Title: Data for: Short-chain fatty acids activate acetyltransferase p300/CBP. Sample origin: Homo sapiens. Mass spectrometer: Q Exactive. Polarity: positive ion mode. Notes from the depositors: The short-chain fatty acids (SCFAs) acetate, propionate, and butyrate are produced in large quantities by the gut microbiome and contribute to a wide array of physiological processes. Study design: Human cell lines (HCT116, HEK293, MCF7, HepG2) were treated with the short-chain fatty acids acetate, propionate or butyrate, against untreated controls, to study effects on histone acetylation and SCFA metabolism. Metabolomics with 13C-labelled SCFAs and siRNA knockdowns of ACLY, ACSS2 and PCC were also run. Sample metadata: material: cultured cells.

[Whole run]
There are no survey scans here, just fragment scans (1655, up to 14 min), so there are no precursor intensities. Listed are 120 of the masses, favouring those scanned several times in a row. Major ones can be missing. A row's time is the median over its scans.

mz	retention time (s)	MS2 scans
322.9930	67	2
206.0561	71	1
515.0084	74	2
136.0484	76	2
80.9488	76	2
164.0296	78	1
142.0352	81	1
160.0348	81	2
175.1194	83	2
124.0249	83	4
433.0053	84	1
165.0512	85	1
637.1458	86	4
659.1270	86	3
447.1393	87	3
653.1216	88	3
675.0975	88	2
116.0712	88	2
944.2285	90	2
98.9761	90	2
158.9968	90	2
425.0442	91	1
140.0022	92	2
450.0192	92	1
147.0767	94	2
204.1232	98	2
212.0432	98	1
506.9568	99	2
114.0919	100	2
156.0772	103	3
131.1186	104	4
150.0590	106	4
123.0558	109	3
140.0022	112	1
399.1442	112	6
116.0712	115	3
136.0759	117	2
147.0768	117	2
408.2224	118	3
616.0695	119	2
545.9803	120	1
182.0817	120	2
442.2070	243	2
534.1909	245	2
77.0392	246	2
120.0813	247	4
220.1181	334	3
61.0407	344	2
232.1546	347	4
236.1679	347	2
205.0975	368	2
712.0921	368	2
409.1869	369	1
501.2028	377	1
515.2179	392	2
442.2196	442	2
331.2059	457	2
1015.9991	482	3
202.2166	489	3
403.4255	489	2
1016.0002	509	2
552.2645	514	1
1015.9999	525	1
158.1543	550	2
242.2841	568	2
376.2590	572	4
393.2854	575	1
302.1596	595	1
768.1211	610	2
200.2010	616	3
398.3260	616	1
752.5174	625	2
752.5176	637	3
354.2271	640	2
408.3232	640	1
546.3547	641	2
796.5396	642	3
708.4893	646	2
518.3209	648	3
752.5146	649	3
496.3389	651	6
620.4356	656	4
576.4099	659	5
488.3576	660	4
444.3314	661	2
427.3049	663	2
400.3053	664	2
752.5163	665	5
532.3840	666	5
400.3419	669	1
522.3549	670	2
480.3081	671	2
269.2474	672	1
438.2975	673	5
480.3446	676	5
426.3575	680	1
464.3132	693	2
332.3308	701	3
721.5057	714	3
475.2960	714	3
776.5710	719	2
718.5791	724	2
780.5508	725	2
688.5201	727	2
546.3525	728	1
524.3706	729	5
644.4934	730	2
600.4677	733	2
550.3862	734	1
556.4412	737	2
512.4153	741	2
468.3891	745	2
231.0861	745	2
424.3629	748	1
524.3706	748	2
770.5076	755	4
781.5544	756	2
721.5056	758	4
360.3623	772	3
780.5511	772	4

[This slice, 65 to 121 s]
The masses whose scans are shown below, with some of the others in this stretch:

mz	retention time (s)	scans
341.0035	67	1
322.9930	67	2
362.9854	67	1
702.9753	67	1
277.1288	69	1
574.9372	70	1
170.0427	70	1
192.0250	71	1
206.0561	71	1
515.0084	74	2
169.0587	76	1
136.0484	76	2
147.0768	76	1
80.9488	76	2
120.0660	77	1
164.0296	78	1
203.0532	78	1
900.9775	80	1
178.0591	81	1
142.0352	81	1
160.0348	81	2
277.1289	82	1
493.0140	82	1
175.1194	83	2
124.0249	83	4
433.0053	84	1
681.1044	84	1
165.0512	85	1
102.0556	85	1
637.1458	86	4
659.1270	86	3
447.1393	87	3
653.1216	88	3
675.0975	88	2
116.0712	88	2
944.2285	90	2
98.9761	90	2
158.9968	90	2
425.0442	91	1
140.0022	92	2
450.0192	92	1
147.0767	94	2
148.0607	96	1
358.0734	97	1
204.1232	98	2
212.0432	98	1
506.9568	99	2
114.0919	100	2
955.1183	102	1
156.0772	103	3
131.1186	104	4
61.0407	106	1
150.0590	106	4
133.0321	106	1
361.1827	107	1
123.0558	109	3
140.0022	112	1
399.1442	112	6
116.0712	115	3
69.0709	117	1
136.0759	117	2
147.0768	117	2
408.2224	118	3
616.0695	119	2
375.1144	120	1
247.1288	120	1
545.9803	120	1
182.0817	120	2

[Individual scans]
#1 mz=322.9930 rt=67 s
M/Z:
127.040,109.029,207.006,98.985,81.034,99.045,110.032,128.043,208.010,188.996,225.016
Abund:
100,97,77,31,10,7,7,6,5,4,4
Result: The ion is C6H13O11P2+. Class: Organooxygen compounds.

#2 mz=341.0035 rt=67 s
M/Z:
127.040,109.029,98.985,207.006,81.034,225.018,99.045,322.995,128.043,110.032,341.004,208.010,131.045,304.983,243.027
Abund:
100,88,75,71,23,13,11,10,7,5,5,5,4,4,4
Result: C6H15O12P2+; most likely C6H14O12P2 as [M+H]+. No structure assigned. Class: Organooxygen compounds.
Chance of each structure for C6H14O12P2 [M+H]+:
16% 1,6-di-O-phosphono-fructose, O=C(COP(=O)(O)O)C(O)C(O)C(O)COP(=O)(O)O
14% Fosfructose, O=P(O)(O)OCC1OC(O)(COP(=O)(O)O)C(O)C1O
9% 1D-Myo-inositol 1,3-bisphosphate, O=P(O)(O)OC1C(O)C(O)C(O)C(OP(=O)(O)O)C1O
7% Glucose-1,6-diphosphate, O=P(O)(O)OCC1OC(OP(=O)(O)O)C(O)C(O)C1O
4% O=P(O)(O)OCC1OC(O)C(OP(=O)(O)O)C(O)C1O (in silico)
50% not listed

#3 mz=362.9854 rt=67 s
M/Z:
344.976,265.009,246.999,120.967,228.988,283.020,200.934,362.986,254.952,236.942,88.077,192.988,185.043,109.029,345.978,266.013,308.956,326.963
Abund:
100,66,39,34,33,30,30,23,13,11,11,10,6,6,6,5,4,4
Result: Appears at about the same time as scan 2, and the two masses fit one molecule, C6H14O12P2, as [M+H]+ there and [M+Na]+ here. So this ion is probably C6H14NaO12P2+.

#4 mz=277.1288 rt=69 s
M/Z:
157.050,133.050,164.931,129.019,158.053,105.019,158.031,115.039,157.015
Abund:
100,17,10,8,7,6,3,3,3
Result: Neutral formula C12H20O7 ([M+H]+); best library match Triethyl citrate, SMILES CCOC(=O)CC(O)(CC(=O)OCC)C(=O)OCC. Compound class: Organic acids and derivatives / Carboxylic acids and derivatives.

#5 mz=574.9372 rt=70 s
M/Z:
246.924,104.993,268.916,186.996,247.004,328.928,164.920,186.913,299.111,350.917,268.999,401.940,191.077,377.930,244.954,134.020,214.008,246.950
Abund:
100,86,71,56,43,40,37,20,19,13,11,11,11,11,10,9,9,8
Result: Reads as inorganic or metal-containing ion.

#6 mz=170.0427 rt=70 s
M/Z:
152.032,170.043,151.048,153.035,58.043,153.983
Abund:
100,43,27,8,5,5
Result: Neutral losses: H2O to 152.032. [M+Na]+ of C5H9NO4, probably glutamic acid, NC(CCC(=O)O)C(=O)O. This scan alone may not settle the call.
Chance of each structure for C5H9NO4 [M+Na]+:
80% glutamic acid, NC(CCC(=O)O)C(=O)O
20% not listed

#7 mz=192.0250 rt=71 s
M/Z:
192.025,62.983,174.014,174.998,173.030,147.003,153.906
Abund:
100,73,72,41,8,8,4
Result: Elutes with scan 6, and the two masses fit one molecule, C5H9NO4, as [M+Na]+ there and [M+2Na-H]+ here. Without that clue: Neutral losses: NH3 to 174.998, H2O to 174.014, C5H7NO3 to 62.983.

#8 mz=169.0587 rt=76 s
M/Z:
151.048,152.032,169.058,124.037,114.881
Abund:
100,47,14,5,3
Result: Best structure, with high confidence: Glutamine, NC(=O)CCC(N)C(=O)O (C5H10N2O3, [M+Na]+).
Chance of each structure for C5H10N2O3 [M+Na]+:
94% Glutamine, NC(=O)CCC(N)C(=O)O
6% not listed

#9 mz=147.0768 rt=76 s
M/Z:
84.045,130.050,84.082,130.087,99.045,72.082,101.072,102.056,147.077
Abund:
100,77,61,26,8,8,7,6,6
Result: Elutes with scan 8, and the two masses fit one molecule, C5H10N2O3, as [M+Na]+ there and [M+H]+ here. Glutamine, C5H10N2O3, [M+H]+, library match (level 2). SMILES N=C(O)CCC(N)C(=O)O

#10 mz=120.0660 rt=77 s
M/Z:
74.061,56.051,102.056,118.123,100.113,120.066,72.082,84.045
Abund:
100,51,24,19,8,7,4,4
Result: C4H10NO3+; most likely C4H9NO3 as [M+H]+. No structure assigned. Class: Carboxylic acids and derivatives.
Chance of each structure for C4H9NO3 [M+H]+:
16% threonine, CC(O)C(N)C(=O)O
84% not listed

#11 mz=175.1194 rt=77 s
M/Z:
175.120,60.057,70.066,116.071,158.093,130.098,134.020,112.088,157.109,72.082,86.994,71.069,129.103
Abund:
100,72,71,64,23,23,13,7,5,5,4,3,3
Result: Arginine, C6H14N4O2, [M+H]+, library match (level 2). SMILES N=C(N)NCCCC(N)C(=O)O

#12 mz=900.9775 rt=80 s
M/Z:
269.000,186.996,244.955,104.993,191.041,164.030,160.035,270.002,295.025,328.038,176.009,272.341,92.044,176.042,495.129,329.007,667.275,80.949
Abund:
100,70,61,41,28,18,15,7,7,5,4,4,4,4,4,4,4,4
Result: Likely salt cluster ion: C20H30O20ClNa12+.

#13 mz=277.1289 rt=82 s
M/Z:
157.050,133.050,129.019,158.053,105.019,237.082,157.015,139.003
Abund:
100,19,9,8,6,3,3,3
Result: Neutral formula C12H20O7 ([M+H]+); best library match Triethyl citrate, SMILES CCOC(=O)CC(O)(CC(=O)OCC)C(=O)OCC.

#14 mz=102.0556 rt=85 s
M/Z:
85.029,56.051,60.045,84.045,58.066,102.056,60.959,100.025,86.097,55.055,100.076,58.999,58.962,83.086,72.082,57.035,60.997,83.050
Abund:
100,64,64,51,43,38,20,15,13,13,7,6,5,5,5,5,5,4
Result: The ion is C4H8NO2+.

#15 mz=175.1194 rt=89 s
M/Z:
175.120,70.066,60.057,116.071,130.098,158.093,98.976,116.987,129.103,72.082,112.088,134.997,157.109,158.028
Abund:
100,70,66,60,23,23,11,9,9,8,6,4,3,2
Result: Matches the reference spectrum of Arginine. Formula C6H14N4O2, ion [M+H]+, structure N=C(N)NCCCC(N)C(=O)O.

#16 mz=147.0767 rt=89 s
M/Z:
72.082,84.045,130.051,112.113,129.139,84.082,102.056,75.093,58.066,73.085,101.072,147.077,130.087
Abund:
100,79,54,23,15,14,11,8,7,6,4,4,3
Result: Neutral losses: NH3 to 130.051, CH3NO to 102.056. [M+H]+ of C5H10N2O3, probably Glutamine, NC(=O)CCC(N)C(=O)O. Class: Carboxylic acids and derivatives.
Chance of each structure for C5H10N2O3 [M+H]+:
85% Glutamine, NC(=O)CCC(N)C(=O)O
15% not listed

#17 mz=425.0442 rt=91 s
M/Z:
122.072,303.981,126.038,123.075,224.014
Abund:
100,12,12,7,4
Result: The ion is C12H19N4O7P2S+. Class: Diazines.

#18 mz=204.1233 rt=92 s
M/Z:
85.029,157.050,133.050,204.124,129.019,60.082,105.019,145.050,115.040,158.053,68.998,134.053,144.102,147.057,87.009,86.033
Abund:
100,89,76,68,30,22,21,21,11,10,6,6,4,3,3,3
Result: The ion is C9H18NO4+.
Chance of each structure for C9H18NO4 [M+H]+:
23% Acetylcarnitine, CC(=O)OC(CC(=O)O)C[N+](C)(C)C
77% not listed

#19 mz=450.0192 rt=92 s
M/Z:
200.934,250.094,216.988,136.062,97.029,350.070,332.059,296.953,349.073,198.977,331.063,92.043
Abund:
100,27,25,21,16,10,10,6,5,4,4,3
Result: Neutral formula C10H15N5O10P2 ([M+Na]+); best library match Adenosine 5'-diphosphate, SMILES Nc1ncnc2c1ncn2C1OC(COP(=O)(O)OP(=O)(O)O)C(O)C1O.

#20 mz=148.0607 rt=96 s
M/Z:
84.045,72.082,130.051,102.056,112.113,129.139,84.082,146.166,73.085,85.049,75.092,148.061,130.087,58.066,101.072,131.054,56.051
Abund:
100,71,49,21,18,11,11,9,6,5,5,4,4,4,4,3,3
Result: Neutral losses: H2O to 130.051, CH2O2 to 102.056, CH2O2 + H2O to 84.045. [M+H]+ of C5H9NO4, probably glutamic acid, NC(CCC(=O)O)C(=O)O. Class: Carboxylic acids and derivatives.
Chance of each structure for C5H9NO4 [M+H]+:
75% glutamic acid, NC(CCC(=O)O)C(=O)O
5% 4-amino-4-formyloxybutanoic acid, NC(CCC(=O)O)OC=O
3% 4,5-dihydroxypyrrolidine-2-carboxylic acid, O=C(O)C1CC(O)C(O)N1
17% not listed

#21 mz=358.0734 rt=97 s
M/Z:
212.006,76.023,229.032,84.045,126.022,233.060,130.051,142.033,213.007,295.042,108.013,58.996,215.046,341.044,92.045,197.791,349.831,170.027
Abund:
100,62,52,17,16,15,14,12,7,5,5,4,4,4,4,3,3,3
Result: C10H20N3O7S2+; most likely C10H19N3O7S2 as [M+H]+. No structure assigned. Class: Carboxylic acids and derivatives.
Chance of each structure for C10H19N3O7S2 [M+H]+:
22% NC(CCC(=O)NC(CS)C(=O)NCCS(=O)(=O)O)C(=O)O (in silico)
78% not listed

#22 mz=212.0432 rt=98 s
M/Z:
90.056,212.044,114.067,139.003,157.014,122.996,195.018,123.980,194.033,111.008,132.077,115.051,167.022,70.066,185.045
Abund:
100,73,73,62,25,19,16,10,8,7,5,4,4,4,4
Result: Level 3: C4H10N3O5P | [M+H]+ | Phosphocreatine or isomer | CN(CC(=O)O)C(=N)NP(=O)(O)O

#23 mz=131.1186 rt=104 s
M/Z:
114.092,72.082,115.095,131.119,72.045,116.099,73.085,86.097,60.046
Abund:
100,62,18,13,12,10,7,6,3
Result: [M+H]+ of N-acetylputrescine (C6H14N2O); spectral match. CC(=O)NCCCCN. (Organic acids and derivatives > Carboximidic acids and derivatives)

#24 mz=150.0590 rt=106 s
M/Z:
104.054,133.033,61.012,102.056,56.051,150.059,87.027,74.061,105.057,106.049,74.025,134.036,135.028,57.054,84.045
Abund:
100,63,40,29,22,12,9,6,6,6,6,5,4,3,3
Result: [M+H]+, C5H11NO2S, CSCCC(N)C(=O)O, Methionine [level 2]

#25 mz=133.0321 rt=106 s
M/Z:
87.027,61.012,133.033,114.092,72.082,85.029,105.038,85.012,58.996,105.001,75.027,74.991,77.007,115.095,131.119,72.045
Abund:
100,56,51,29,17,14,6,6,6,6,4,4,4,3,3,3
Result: Elutes with scan 24, and the two masses fit one molecule, C5H11NO2S, as [M+H]+ there and [M+H-NH3]+ here. The ion is then C5H9O2S+.
Chance of each structure for C5H8O2S [M+H]+:
42% 3-methylsulfanyloxolan-2-one, CSC1CCOC1=O
58% not listed

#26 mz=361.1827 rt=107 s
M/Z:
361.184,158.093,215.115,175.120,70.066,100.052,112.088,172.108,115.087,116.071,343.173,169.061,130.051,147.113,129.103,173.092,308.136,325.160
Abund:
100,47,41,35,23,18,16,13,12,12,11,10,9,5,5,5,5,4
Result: C13H25N6O6+; most likely C13H24N6O6 as [M+H]+. No structure assigned.

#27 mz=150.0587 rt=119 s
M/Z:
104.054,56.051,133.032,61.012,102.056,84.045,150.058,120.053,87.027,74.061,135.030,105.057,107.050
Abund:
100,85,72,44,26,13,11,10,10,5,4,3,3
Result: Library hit: Methionine; C5H11NO2S; [M+H]+; S(C)CCC(N)C(=O)O. Class: Carboxylic acids and derivatives.

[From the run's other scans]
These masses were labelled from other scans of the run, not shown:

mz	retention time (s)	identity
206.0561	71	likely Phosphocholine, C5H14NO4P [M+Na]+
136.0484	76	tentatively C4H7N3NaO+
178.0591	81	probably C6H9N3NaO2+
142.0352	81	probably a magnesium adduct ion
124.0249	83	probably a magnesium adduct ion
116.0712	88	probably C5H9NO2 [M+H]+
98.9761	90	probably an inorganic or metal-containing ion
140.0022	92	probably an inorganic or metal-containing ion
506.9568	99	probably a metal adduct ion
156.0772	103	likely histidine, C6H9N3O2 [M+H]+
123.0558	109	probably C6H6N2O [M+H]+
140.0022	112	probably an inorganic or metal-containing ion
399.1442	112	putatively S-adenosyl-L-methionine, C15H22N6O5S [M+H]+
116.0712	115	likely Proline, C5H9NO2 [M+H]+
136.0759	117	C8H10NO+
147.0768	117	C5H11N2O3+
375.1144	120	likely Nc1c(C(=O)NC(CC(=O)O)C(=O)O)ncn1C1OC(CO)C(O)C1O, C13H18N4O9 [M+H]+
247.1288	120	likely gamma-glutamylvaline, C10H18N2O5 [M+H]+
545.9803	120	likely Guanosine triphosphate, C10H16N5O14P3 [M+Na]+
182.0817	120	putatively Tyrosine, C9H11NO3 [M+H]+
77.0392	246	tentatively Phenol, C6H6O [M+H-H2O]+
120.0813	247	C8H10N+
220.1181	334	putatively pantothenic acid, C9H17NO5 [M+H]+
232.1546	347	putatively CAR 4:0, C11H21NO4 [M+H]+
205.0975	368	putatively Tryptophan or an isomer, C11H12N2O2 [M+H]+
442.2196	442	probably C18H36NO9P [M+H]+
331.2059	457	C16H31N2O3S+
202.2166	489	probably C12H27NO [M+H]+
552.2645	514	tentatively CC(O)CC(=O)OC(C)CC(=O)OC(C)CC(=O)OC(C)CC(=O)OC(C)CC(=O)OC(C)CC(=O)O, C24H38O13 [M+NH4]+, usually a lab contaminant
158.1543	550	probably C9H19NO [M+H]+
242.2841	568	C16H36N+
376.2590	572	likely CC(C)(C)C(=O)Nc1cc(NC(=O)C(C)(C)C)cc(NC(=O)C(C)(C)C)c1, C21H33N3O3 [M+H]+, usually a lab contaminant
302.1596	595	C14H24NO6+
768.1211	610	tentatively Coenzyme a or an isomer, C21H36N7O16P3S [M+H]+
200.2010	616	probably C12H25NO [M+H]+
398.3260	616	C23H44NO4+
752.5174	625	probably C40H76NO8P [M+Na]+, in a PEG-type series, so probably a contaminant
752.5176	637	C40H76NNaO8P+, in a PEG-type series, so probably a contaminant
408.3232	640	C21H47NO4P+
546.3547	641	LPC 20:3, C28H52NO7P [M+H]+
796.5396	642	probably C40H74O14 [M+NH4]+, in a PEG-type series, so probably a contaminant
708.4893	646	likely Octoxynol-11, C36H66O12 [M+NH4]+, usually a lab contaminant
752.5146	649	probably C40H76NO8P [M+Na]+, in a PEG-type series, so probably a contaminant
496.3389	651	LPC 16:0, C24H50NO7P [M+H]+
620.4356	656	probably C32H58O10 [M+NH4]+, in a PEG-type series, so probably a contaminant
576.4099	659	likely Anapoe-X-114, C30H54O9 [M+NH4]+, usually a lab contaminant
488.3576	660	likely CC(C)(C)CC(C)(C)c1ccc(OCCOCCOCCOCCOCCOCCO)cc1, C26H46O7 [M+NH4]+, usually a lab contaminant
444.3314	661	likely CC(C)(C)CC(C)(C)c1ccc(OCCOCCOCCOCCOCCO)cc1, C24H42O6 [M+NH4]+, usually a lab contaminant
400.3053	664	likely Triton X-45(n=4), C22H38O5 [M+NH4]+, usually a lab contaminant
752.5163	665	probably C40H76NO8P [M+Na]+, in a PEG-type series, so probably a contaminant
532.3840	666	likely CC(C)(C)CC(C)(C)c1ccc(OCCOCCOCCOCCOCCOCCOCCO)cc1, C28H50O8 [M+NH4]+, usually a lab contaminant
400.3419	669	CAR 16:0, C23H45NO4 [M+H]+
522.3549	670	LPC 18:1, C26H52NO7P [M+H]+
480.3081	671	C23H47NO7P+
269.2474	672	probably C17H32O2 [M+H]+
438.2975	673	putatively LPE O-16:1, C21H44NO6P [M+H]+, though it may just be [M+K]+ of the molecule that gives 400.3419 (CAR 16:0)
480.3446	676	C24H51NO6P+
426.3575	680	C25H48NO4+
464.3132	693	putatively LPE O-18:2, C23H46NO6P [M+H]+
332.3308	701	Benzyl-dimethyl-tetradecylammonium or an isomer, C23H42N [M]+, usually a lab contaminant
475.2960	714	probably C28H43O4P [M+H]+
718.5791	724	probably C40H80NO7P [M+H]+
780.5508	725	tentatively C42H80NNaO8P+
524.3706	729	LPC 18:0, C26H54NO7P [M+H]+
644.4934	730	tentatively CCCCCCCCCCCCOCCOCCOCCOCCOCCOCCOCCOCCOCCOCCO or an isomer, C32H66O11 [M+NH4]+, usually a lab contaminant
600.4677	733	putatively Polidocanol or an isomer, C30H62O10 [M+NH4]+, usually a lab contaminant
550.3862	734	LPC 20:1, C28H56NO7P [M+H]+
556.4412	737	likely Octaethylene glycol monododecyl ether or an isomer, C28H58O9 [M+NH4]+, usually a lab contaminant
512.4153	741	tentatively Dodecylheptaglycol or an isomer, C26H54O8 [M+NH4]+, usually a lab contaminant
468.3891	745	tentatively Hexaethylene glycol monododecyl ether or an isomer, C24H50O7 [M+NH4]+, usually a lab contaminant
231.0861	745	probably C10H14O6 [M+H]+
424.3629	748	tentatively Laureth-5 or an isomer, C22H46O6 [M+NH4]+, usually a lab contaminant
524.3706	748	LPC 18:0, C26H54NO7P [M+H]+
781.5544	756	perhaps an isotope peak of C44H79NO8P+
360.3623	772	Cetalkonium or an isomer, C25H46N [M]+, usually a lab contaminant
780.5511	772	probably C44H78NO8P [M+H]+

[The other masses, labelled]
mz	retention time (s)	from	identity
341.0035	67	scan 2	probably C6H14O12P2 [M+H]+
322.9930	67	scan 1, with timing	probably [M+H-H2O]+ of the molecule that gives 341.0035 (C6H14O12P2)
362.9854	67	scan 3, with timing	probably [M+Na]+ of the molecule that gives 341.0035 (C6H14O12P2)
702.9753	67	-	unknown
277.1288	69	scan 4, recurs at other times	putatively Triethyl citrate, C12H20O7 [M+H]+, usually a lab contaminant (perhaps background, or a peak's tail)
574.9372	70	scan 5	probably an inorganic or metal-containing ion
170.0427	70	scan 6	likely glutamic acid, C5H9NO4 [M+Na]+
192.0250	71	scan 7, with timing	probably [M+2Na-H]+ of the molecule that gives 170.0427 (likely glutamic acid)
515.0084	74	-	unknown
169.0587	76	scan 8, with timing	probably [M+Na]+ of the molecule that gives 147.0768 (putatively Glutamine)
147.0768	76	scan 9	putatively Glutamine, C5H10N2O3 [M+H]+
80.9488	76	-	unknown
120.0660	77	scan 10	probably C4H9NO3 [M+H]+
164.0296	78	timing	probably [M+2Na-H]+ of the molecule that gives 120.0660 (C4H9NO3)
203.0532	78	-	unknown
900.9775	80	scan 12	probably a salt cluster ion
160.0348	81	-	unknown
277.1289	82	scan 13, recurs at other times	putatively Triethyl citrate, C12H20O7 [M+H]+, usually a lab contaminant (perhaps background, or a peak's tail)
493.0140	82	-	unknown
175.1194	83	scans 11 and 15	putatively Arginine, C6H14N4O2 [M+H]+
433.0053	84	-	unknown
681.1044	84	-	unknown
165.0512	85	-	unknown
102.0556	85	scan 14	C4H8NO2+
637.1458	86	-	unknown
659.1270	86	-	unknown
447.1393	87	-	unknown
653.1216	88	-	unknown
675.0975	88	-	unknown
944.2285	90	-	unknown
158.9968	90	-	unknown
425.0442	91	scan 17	C12H19N4O7P2S+
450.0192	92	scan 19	putatively Adenosine 5'-diphosphate, C10H15N5O10P2 [M+Na]+
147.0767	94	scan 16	likely Glutamine, C5H10N2O3 [M+H]+
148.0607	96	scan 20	likely glutamic acid, C5H9NO4 [M+H]+
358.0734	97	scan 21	probably C10H19N3O7S2 [M+H]+
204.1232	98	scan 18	C9H18NO4+
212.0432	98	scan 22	tentatively Phosphocreatine or an isomer, C4H10N3O5P [M+H]+
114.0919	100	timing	probably [M+H-NH3]+ of the molecule that gives 131.1186 (putatively N-acetylputrescine)
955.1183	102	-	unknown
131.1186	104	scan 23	putatively N-acetylputrescine, C6H14N2O [M+H]+
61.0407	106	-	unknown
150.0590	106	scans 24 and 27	putatively Methionine, C5H11NO2S [M+H]+
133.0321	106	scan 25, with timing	probably [M+H-NH3]+ of the molecule that gives 150.0590 (putatively Methionine)
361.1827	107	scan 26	probably C13H24N6O6 [M+H]+
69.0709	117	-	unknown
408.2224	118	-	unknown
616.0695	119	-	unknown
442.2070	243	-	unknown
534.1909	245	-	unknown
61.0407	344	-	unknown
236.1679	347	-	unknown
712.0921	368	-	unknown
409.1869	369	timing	probably [2M+H]+ of the molecule that gives 205.0975 (putatively Tryptophan or an isomer)
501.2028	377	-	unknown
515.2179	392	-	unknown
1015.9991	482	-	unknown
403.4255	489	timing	probably [2M+H]+ of the molecule that gives 202.2166 (C12H27NO)
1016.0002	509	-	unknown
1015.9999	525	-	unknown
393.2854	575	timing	probably [M+NH4]+ of the molecule that gives 376.2590 (C21H33N3O3), usually a lab contaminant
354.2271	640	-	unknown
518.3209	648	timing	probably [M+Na]+ of the molecule that gives 496.3389 (LPC 16:0)
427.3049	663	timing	probably [M+H]+ of the molecule that gives 444.3314 (likely CC(C)(C)CC(C)(C)c1ccc(OCCOCCOCCOCCOCCO)cc1), usually a lab contaminant
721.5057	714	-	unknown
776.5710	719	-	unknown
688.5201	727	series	probably a PEG-type polymer or detergent, one of a series 44.026 Da apart in neutral mass
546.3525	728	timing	probably [M+Na]+ of the molecule that gives 524.3706 (LPC 18:0)
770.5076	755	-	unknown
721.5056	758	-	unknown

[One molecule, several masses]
- At 67 s, 3 masses probably come from one molecule, C6H14O12P2: 341.0035 [M+H]+, 362.9854 [M+Na]+ and 322.9930 [M+H-H2O]+.
- At 70 s, 2 masses probably come from one molecule, likely glutamic acid (C5H9NO4): 170.0427 [M+Na]+ and 192.0250 [M+2Na-H]+.
- At 76 s, 2 masses probably come from one molecule, putatively Glutamine (C5H10N2O3): 147.0768 [M+H]+ and 169.0587 [M+Na]+.
- At 77 s, 2 masses probably come from one molecule, C4H9NO3: 120.0660 [M+H]+ and 164.0296 [M+2Na-H]+.
- At 104 s, 2 masses probably come from one molecule, putatively N-acetylputrescine (C6H14N2O): 131.1186 [M+H]+ and 114.0919 [M+H-NH3]+.
- At 106 s, 2 masses probably come from one molecule, putatively Methionine (C5H11NO2S): 150.0590 [M+H]+ and 133.0321 [M+H-NH3]+.
- At 368 s, 2 masses probably come from one molecule, putatively Tryptophan or an isomer (C11H12N2O2): 205.0975 [M+H]+ and 409.1869 [2M+H]+.
- At 489 s, 2 masses probably come from one molecule, C12H27NO: 202.2166 [M+H]+ and 403.4255 [2M+H]+.
- At 572 s, 2 masses probably come from one molecule, likely CC(C)(C)C(=O)Nc1cc(NC(=O)C(C)(C)C)cc(NC(=O)C(C)(C)C)c1 (C21H33N3O3), usually a lab contaminant: 376.2590 [M+H]+ and 393.2854 [M+NH4]+.
- At 651 s, 2 masses probably come from one molecule, LPC 16:0 (C24H50NO7P): 496.3389 [M+H]+ and 518.3209 [M+Na]+.
- At 661 s, 2 masses probably come from one molecule, likely CC(C)(C)CC(C)(C)c1ccc(OCCOCCOCCOCCOCCO)cc1 (C24H42O6), usually a lab contaminant: 444.3314 [M+NH4]+ and 427.3049 [M+H]+.
- At 729 s, 2 masses probably come from one molecule, LPC 18:0 (C26H54NO7P): 524.3706 [M+H]+ and 546.3525 [M+Na]+.